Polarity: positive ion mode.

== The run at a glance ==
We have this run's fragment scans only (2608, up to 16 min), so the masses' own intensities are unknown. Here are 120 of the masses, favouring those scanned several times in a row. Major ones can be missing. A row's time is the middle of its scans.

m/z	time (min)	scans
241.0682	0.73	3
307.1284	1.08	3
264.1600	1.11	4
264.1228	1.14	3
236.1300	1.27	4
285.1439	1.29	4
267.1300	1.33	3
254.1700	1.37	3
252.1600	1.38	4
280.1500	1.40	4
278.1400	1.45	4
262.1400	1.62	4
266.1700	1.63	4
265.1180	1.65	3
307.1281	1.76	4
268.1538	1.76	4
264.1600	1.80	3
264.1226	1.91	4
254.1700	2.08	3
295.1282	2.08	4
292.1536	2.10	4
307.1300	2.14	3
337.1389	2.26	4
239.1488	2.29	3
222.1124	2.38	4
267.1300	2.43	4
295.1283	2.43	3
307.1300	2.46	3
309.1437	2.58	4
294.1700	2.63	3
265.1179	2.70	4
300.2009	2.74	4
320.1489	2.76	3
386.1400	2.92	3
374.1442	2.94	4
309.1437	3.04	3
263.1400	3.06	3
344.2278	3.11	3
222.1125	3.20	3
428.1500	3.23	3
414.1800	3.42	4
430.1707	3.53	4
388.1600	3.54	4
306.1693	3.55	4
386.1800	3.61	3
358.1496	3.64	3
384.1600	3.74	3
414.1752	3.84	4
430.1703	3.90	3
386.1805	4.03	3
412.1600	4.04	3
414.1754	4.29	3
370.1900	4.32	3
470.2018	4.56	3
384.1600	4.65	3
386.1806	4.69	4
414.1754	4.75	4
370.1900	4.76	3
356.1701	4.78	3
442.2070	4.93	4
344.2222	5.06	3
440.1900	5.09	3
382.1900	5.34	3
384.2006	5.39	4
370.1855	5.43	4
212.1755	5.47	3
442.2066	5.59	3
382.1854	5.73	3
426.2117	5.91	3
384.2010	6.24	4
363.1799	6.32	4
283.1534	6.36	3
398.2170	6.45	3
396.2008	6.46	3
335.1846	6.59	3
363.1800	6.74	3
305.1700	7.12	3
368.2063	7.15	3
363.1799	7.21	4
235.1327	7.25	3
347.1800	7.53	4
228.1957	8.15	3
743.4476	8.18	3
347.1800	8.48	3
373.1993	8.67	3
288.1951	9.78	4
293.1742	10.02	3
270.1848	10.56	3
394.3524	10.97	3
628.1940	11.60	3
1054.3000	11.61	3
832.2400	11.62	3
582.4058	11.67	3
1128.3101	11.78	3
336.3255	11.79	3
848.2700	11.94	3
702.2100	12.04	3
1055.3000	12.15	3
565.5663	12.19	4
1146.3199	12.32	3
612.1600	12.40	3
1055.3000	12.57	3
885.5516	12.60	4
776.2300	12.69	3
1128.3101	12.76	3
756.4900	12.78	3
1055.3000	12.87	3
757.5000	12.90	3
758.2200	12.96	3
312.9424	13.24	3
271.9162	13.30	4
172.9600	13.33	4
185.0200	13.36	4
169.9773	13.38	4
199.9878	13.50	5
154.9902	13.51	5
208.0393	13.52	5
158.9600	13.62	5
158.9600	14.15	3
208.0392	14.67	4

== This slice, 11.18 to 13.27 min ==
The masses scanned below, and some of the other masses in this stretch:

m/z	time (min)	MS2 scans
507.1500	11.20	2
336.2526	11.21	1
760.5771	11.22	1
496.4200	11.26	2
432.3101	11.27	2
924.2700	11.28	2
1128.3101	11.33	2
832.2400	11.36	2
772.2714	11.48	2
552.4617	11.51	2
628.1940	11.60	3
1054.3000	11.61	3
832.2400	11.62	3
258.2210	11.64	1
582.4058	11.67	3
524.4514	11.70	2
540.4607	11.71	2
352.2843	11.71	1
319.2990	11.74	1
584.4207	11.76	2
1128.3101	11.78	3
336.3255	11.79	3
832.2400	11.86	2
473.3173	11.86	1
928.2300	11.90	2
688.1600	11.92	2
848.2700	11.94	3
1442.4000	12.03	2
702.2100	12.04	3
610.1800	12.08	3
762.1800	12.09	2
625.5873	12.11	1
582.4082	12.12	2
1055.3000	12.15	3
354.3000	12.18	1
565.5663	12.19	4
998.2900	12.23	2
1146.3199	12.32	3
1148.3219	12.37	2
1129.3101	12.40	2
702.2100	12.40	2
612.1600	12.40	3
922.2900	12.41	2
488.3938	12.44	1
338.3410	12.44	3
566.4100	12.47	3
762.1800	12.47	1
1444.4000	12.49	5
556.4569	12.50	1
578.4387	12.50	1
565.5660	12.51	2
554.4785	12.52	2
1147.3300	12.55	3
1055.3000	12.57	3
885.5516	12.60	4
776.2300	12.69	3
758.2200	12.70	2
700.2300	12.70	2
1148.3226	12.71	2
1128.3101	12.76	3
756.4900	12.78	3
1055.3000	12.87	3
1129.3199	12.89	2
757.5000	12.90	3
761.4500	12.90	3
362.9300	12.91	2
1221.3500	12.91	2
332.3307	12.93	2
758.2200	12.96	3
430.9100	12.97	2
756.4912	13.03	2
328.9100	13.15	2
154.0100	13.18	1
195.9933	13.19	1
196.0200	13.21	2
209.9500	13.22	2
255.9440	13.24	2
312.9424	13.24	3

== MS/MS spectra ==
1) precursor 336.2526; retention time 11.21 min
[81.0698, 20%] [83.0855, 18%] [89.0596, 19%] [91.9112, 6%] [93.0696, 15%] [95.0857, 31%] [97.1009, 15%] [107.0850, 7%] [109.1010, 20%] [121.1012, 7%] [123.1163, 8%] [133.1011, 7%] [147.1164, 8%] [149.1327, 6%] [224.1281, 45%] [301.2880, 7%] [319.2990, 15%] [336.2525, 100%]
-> Composition C20H34NO3+; not identified further. Confidence 0.99.
Assigned peaks: 336.2525 precursor | 224.1281 C12H18NO3+ loss of C8H16 | 149.1327 C11H17+ loss of C9H17NO3 | 147.1164 C11H15+ loss of C9H19NO3 | 123.1163 C9H15+ | 121.1012 C9H13+ | 109.1010 C8H13+ | 107.0850 C8H11+ | 97.1009 C7H13+ | 95.0857 C7H11+ | 93.0696 C7H9+ | 83.0855 C6H11+ | 81.0698 C6H9+

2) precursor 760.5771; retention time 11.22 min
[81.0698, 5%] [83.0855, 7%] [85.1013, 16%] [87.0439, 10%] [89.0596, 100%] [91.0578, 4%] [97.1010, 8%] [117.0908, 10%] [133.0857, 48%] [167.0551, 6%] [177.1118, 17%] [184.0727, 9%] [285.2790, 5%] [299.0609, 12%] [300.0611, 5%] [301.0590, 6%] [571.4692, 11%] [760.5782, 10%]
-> C38H82NO13+; most likely C38H78O13 as [M+NH4]+. No structure assigned. Confidence 0.95. Likely class: Organooxygen compounds.
Assigned peaks: 760.5782 precursor | 299.0609 C9H15O11+ | 285.2790 C18H37O2+ | 177.1118 C8H17O4+ | 167.0551 C5H11O6+ | 117.0908 C6H13O2+ | 97.1010 C7H13+ | 89.0596 C4H9O2+ | 87.0439 C4H7O2+ | 85.1013 C6H13+ | 83.0855 C6H11+ | 81.0698 C6H9+
Structure candidates for C38H78O13 [M+NH4]+, most likely first: CCCCCCCCCCCCCCOCCOCCOCCOCCOCCOCCOCCOCCOCCOCCOCCOCCO, p=0.48 | not listed, p=0.52

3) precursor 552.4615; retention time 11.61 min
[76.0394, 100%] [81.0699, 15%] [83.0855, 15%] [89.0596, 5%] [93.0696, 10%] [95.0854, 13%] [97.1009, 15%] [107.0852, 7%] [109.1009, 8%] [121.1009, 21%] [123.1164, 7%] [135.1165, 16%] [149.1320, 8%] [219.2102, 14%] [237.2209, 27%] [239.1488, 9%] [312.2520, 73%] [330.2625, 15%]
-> Composition C33H62NO5+; not identified further. Confidence 1.00. Likely class: Carboxylic acids and derivatives.
Assigned peaks: 330.2625 C18H36NO4+ | 312.2520 C18H34NO3+ | 237.2209 C16H29O+ | 219.2102 C16H27+ | 149.1320 C11H17+ | 135.1165 C10H15+ | 123.1164 C9H15+ | 121.1009 C9H13+ | 109.1009 C8H13+ | 107.0852 C8H11+ | 97.1009 C7H13+ | 95.0854 C7H11+ | 93.0696 C7H9+ | 83.0855 C6H11+ | 81.0699 C6H9+ | 76.0394 C2H6NO2+

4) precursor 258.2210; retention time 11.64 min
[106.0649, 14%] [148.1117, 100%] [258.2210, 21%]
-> C18H28N+; most likely C18H27N as [M+H]+. No structure assigned. Confidence 0.96.
Assigned peaks: 258.2210 precursor | 148.1117 C10H14N+ loss of C8H14 | 106.0649 C7H8N+ loss of C11H20

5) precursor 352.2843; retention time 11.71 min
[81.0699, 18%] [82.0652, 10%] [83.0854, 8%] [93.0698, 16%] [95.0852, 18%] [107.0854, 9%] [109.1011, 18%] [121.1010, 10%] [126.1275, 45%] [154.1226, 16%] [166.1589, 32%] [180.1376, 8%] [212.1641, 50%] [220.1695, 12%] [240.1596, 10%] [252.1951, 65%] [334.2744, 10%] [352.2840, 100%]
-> Composition C21H38NO3+; not identified further. Confidence 0.99.
Assigned peaks: 352.2840 precursor | 334.2744 C21H36NO2+ loss of H2O | 252.1951 C15H26NO2+ loss of C6H12O | 240.1596 C13H22NO3+ loss of C8H16 | 220.1695 C14H22NO+ loss of C7H16O2 | 212.1641 C12H22NO2+ loss of C9H16O | 180.1376 C11H18NO+ loss of C10H20O2 | 166.1589 C11H20N+ loss of C10H18O3 | 154.1226 C9H16NO+ loss of C12H22O2 | 126.1275 C8H16N+ | 121.1010 C9H13+ | 109.1011 C8H13+ | 107.0854 C8H11+ | 95.0852 C7H11+ | 93.0698 C7H9+ | 83.0854 C6H11+ | 82.0652 C5H8N+ | 81.0699 C6H9+

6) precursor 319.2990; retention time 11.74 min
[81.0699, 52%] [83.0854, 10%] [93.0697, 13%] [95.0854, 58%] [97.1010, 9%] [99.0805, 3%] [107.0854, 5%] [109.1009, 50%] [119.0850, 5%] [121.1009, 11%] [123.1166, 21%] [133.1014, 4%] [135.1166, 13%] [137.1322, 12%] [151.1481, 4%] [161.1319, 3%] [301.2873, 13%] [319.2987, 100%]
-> Composition C22H39O+; not identified further. Confidence 1.00. Likely class: Fatty Acyls.
Assigned peaks: 319.2987 precursor | 301.2873 C22H37+ loss of H2O | 161.1319 C12H17+ loss of C10H22O | 151.1481 C11H19+ loss of C11H20O | 137.1322 C10H17+ loss of C12H22O | 135.1166 C10H15+ loss of C12H24O | 123.1166 C9H15+ loss of C13H24O | 121.1009 C9H13+ loss of C13H26O | 119.0850 C9H11+ | 109.1009 C8H13+ | 107.0854 C8H11+ | 99.0805 C6H11O+ | 97.1010 C7H13+ | 95.0854 C7H11+ | 93.0697 C7H9+ | 83.0854 C6H11+ | 81.0699 C6H9+

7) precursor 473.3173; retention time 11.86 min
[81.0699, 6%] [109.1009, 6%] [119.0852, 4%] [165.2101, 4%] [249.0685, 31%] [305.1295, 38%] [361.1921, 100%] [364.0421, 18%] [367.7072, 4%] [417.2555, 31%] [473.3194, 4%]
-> C29H46O3P+; most likely C29H45O3P as [M+H]+. No structure assigned. Confidence 0.90.
Assigned peaks: 473.3194 precursor | 417.2555 C25H38O3P+ loss of C4H8 | 361.1921 C21H30O3P+ loss of C8H16 | 305.1295 C17H22O3P+ loss of C12H24 | 109.1009 C8H13+ | 81.0699 C6H9+
Structure candidates for C29H45O3P [M+H]+, most likely first: CC(C)(C)c1ccc(OP(C)(=O)Oc2ccc(C(C)(C)C)cc2C(C)(C)C)c(C(C)(C)C)c1, p=0.25 | bis(2,4-ditert-butylphenyl) methyl phosphite, COP(Oc1ccc(C(C)(C)C)cc1C(C)(C)C)Oc1ccc(C(C)(C)C)cc1C(C)(C)C, p=0.14 | Cc1cc(C(C)(C)C)c(OP(O)Oc2ccc(C(C)(C)C)cc2C(C)(C)C)c(C(C)(C)C)c1, p=0.11 | not listed, p=0.50

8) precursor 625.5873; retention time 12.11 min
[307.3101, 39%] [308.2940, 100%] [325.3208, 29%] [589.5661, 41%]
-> Composition C38H77N2O4+; not identified further. Confidence 0.97.
Assigned peaks: 589.5661 C38H73N2O2+ loss of 2 H2O | 325.3208 C20H41N2O+ | 308.2940 C20H38NO+ | 307.3101 C20H39N2+

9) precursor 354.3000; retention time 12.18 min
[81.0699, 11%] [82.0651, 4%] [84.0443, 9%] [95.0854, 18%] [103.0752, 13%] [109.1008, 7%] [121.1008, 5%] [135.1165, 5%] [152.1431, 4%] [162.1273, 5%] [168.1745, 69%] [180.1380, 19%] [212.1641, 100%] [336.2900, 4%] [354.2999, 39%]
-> Composition C21H40NO3+; not identified further. Confidence 0.95.
Assigned peaks: 354.2999 precursor | 336.2900 C21H38NO2+ loss of H2O | 212.1641 C12H22NO2+ loss of C9H18O | 180.1380 C11H18NO+ loss of C10H22O2 | 168.1745 C11H22N+ loss of C10H18O3 | 162.1273 C11H16N+ | 135.1165 C10H15+ | 121.1008 C9H13+ | 109.1008 C8H13+ | 103.0752 C5H11O2+ | 95.0854 C7H11+ | 84.0443 C4H6NO+ | 81.0699 C6H9+

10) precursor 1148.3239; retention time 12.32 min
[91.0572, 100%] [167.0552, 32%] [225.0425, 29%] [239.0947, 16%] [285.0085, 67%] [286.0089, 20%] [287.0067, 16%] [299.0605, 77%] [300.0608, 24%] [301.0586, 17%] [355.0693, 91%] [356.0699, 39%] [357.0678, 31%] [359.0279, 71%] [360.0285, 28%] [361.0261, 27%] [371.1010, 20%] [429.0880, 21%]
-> Reads as siloxane background ion. Confidence 0.95.

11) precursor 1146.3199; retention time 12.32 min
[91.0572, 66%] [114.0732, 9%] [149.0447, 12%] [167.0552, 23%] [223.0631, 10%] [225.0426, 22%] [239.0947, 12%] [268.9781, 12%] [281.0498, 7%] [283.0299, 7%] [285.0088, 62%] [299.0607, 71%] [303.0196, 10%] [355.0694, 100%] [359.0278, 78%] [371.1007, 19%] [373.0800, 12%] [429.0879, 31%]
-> Reads as siloxane background ion. Confidence 0.95.

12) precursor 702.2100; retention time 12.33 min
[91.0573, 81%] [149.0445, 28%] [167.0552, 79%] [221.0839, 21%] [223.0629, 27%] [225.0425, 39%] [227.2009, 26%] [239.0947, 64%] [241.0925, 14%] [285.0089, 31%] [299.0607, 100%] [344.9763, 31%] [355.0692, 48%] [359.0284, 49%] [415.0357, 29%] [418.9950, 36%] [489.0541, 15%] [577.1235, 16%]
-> Reads as siloxane background ion. Confidence 0.95.

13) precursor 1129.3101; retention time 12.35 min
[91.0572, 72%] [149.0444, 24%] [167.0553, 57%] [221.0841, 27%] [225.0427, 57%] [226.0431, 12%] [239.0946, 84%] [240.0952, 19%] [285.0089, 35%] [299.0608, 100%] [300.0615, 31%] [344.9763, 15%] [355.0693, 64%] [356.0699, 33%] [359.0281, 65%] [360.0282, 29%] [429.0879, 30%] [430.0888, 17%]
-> Reads as siloxane background ion. Confidence 0.95.

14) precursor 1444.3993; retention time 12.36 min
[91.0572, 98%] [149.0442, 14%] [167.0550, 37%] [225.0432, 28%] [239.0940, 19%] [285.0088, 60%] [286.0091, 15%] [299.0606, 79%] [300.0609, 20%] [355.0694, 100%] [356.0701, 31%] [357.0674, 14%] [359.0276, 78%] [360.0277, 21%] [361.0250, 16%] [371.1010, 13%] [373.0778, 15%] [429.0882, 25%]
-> Reads as siloxane background ion. Confidence 0.95.

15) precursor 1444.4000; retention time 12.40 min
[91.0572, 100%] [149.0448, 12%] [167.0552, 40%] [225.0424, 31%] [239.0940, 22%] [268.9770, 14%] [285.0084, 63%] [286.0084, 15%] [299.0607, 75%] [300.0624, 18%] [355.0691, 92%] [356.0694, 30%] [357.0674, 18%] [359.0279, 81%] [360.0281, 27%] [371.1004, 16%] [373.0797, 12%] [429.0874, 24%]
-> Reads as siloxane background ion. Confidence 0.95.

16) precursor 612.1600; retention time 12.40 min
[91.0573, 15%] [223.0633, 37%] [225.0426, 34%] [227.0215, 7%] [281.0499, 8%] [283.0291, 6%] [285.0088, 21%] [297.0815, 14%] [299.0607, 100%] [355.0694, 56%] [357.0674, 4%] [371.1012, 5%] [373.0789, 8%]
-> Reads as siloxane background ion. Confidence 0.95.

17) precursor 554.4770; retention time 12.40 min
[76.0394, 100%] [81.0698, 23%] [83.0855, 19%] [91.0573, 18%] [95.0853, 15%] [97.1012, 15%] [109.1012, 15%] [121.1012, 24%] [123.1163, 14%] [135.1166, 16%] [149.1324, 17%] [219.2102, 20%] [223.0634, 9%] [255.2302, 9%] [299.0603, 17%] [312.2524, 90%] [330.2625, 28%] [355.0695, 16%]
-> C33H64NO5+; most likely C33H63NO5 as [M+H]+. No structure assigned. Confidence 0.97.
Assigned peaks: 330.2625 C18H36NO4+ | 312.2524 C18H34NO3+ | 219.2102 C16H27+ | 149.1324 C11H17+ | 135.1166 C10H15+ | 123.1163 C9H15+ | 121.1012 C9H13+ | 109.1012 C8H13+ | 97.1012 C7H13+ | 95.0853 C7H11+ | 83.0855 C6H11+ | 81.0698 C6H9+ | 76.0394 C2H6NO2+
Structure candidates for C33H63NO5 [M+H]+, most likely first: Topostin B-553, CCCCCCCCCCCCCC(CC(=O)NCC(=O)O)OC(=O)CCCCCCCCCCCC(C)C, p=0.10 | CC(C)CCCCCCCCCCCC(=O)OC(CCCCCCCCCCC(C)C)CC(=O)NCC(=O)O, p=0.05 | not listed, p=0.85

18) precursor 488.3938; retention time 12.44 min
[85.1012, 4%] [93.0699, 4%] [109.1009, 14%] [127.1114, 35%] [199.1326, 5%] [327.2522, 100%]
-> Composition C27H54NO6+; not identified further. Confidence 1.00.
Assigned peaks: 327.2522 C19H35O4+ loss of C8H19NO2 | 199.1326 C11H19O3+ | 127.1114 C8H15O+ | 109.1009 C8H13+ | 93.0699 C7H9+ | 85.1012 C6H13+

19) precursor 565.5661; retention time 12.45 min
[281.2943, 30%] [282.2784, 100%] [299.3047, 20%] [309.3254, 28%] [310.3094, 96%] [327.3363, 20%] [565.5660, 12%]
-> [M+H]+ of C36H72N2O2; probably N-[2-(hexadecanoylamino)ethyl]octadecanamide, CCCCCCCCCCCCCCCCCC(=O)NCCNC(=O)CCCCCCCCCCCCCCC or a near isomer. Confidence 0.73. Likely class: Fatty Acyls.
Assigned peaks: 565.5660 precursor | 327.3363 C20H43N2O+ | 310.3094 C20H40NO+ | 309.3254 C20H41N2+ | 299.3047 C18H39N2O+ | 282.2784 C18H36NO+ | 281.2943 C18H37N2+

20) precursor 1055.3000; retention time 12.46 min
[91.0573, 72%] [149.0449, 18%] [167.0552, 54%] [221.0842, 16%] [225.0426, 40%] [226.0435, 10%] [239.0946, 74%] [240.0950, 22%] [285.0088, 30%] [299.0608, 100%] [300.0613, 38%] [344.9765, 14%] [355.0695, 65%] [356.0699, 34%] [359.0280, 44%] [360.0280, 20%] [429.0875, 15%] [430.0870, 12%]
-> Reads as siloxane background ion. Confidence 0.95.

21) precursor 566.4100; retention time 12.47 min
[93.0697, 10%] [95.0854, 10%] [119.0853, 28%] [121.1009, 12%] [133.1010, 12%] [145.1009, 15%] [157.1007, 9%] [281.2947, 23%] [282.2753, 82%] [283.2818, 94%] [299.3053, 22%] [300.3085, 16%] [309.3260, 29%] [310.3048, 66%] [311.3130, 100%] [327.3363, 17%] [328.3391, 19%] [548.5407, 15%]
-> Fragments with one fitting formula: 157.1007 C12H13+, 121.1009 C9H13+, 119.0853 C9H11+, 95.0854 C7H11+, 93.0697 C7H9+.

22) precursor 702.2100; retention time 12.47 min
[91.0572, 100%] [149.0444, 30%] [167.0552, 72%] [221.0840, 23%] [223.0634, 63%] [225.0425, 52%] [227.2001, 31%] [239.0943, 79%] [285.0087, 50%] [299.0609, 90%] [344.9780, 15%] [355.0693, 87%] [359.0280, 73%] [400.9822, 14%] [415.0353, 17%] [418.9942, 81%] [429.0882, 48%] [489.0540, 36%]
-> Reads as siloxane background ion. Confidence 0.95.

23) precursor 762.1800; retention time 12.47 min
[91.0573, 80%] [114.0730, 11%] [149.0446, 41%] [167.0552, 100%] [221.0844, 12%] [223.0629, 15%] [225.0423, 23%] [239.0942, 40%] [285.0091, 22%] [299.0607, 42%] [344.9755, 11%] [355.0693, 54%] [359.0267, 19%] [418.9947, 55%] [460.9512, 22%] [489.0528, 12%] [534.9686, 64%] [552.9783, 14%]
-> Reads as siloxane background ion. Confidence 0.95.

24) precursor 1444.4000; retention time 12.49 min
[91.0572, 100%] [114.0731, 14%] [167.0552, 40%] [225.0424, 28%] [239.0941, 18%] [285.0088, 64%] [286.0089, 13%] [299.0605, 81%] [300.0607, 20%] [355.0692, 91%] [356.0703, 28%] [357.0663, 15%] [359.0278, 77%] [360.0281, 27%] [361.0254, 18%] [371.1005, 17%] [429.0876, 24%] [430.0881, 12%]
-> Reads as siloxane background ion. Confidence 0.95.

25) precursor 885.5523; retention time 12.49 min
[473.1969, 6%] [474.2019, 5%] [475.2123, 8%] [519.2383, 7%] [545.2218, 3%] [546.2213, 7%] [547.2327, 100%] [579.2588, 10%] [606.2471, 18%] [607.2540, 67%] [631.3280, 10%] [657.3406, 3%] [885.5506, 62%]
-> Tentatively Pheophytin-b, C=Cc1c(C)c2cc3nc(c4c5[nH]c(cc6nc(cc1[nH]2)C(C=O)=C6CC)c(C)c5C(=O)C4C(=O)OC)C(CCC(=O)OCC=C(C)CCCC(C)CCCC(C)CCCC(C)C)C3C or a related isomer (C55H72N4O6, [M+H]+). Confidence 0.64. Likely class: Tetrapyrroles and derivatives.
Assigned peaks: 885.5506 precursor | 631.3280 C39H43N4O4+ | 607.2540 C35H35N4O6+ | 606.2471 C35H34N4O6+• | 579.2588 C34H35N4O5+ | 547.2327 C33H31N4O4+ | 519.2383 C32H31N4O3+ | 474.2019 C27H28N3O5+

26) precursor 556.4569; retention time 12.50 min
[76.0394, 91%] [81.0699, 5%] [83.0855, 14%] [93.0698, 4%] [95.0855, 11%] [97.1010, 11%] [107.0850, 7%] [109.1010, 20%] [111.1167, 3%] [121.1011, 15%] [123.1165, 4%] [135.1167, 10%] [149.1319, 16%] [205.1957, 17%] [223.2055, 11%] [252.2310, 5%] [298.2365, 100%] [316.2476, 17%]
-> C32H62NO6+; most likely C32H61NO6 as [M+H]+. No structure assigned. Confidence 0.98.
Assigned peaks: 316.2476 C17H34NO4+ | 298.2365 C17H32NO3+ | 252.2310 C16H30NO+ | 223.2055 C15H27O+ | 149.1319 C11H17+ | 135.1167 C10H15+ | 123.1165 C9H15+ | 121.1011 C9H13+ | 109.1010 C8H13+ | 107.0850 C8H11+ | 97.1010 C7H13+ | 95.0855 C7H11+ | 93.0698 C7H9+ | 83.0855 C6H11+ | 81.0699 C6H9+ | 76.0394 C2H6NO2+
Structure candidates for C32H61NO6 [M+H]+, most likely first: CC(C)CCCCCCCCCC(O)CC(=O)OC(CCCCCCCCCC(C)C)CC(=O)NCC(=O)O (in silico), p=0.14 | not listed, p=0.86

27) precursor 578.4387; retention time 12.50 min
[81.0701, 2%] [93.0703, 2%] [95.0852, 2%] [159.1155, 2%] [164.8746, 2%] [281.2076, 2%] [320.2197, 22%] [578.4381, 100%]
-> Comes out with scan 26, and the two masses fit one molecule, C32H61NO6, as [M+H]+ there and [M+Na]+ here. The ion is then C32H61NNaO6+.
Assigned peaks: 578.4381 precursor | 320.2197 C17H31NNaO3+ | 281.2076 C15H30NaO3+ | 95.0852 C7H11+ | 93.0703 C7H9+ | 81.0701 C6H9+

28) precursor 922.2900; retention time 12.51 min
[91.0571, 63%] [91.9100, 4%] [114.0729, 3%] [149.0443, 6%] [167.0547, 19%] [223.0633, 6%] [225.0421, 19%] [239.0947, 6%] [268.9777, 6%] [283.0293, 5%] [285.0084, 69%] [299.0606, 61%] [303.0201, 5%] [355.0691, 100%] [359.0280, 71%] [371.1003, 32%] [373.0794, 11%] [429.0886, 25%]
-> Reads as siloxane background ion. Confidence 0.95.

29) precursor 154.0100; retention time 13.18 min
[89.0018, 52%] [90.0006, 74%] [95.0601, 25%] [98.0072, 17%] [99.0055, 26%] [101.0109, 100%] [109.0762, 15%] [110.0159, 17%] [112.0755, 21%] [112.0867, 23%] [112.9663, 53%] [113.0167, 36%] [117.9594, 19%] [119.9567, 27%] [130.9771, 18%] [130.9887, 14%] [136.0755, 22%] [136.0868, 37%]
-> Not annotated.

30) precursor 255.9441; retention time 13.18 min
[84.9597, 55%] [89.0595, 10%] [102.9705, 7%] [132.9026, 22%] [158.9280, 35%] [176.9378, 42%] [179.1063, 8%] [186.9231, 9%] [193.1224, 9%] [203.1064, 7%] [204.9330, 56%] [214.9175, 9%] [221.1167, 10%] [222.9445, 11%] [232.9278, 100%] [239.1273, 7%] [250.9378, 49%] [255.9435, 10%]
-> Reads as inorganic or metal-containing ion. Confidence 0.80.

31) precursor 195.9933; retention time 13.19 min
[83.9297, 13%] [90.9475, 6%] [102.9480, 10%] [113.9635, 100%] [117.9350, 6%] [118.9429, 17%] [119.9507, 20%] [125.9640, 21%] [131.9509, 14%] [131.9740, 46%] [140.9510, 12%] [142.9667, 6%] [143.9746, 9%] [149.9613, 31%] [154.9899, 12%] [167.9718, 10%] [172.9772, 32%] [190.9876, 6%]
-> Reads as inorganic or metal-containing ion. Confidence 0.80.

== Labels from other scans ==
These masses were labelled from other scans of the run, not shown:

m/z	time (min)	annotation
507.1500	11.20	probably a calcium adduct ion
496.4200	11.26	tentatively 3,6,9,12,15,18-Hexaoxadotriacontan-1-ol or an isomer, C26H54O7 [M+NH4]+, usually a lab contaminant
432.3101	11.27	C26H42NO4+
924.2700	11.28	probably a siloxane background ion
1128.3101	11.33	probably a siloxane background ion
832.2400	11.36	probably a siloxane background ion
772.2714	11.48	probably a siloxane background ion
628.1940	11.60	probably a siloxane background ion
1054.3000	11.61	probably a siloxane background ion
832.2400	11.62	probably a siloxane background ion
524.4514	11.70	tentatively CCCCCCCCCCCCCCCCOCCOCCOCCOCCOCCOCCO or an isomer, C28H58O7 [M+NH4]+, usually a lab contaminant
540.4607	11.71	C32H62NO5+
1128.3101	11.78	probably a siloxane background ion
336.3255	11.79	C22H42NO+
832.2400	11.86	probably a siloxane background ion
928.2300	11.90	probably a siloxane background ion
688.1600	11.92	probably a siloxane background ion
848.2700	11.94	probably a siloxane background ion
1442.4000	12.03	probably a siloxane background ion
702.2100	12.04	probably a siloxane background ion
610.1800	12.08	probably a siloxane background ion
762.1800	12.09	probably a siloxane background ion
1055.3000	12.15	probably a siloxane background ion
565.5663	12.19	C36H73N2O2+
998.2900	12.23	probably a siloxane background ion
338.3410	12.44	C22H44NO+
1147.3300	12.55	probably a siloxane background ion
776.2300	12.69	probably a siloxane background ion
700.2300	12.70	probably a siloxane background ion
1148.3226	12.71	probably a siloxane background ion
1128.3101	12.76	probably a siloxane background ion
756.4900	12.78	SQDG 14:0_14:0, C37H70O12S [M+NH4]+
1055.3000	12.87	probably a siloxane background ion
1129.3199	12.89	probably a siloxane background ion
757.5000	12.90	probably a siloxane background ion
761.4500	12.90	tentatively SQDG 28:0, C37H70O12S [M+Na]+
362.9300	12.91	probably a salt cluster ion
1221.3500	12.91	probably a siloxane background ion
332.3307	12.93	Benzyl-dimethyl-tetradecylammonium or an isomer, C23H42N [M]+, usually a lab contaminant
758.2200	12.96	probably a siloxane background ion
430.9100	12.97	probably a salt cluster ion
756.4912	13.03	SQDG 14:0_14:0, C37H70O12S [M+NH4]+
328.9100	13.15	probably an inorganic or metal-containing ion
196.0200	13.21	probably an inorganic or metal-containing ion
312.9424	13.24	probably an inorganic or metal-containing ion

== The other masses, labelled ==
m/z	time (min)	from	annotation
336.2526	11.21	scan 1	C20H34NO3+
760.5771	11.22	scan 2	probably C38H78O13 [M+NH4]+
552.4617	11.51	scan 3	C33H62NO5+
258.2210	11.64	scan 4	probably C18H27N [M+H]+
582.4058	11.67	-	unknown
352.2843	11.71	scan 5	C21H38NO3+
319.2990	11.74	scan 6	C22H39O+
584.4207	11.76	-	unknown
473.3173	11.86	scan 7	probably C29H45O3P [M+H]+
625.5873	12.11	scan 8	C38H77N2O4+
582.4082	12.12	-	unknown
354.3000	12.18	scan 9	C21H40NO3+
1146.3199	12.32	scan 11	probably a siloxane background ion
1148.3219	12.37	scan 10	probably a siloxane background ion
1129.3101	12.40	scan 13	probably a siloxane background ion
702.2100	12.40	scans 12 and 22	probably a siloxane background ion
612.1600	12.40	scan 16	probably a siloxane background ion
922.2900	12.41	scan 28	probably a siloxane background ion
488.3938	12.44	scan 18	C27H54NO6+
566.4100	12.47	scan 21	unknown
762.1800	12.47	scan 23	probably a siloxane background ion
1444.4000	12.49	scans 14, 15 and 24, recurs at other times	probably a siloxane background ion (perhaps background, or a peak's tail)
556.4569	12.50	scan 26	probably C32H61NO6 [M+H]+
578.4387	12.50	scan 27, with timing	probably [M+Na]+ of the molecule that gives 556.4569 (C32H61NO6)
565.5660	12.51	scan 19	likely N-[2-(hexadecanoylamino)ethyl]octadecanamide or an isomer, C36H72N2O2 [M+H]+, usually a lab contaminant
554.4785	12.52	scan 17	probably C33H63NO5 [M+H]+
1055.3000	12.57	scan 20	probably a siloxane background ion
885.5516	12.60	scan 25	tentatively Pheophytin-b or an isomer, C55H72N4O6 [M+H]+
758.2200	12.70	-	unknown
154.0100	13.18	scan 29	unknown
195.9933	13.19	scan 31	probably an inorganic or metal-containing ion
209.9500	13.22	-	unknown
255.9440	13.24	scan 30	probably an inorganic or metal-containing ion

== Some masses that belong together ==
- At 12.50 min, 2 masses probably come from one molecule, C32H61NO6: 556.4569 [M+H]+ and 578.4387 [M+Na]+.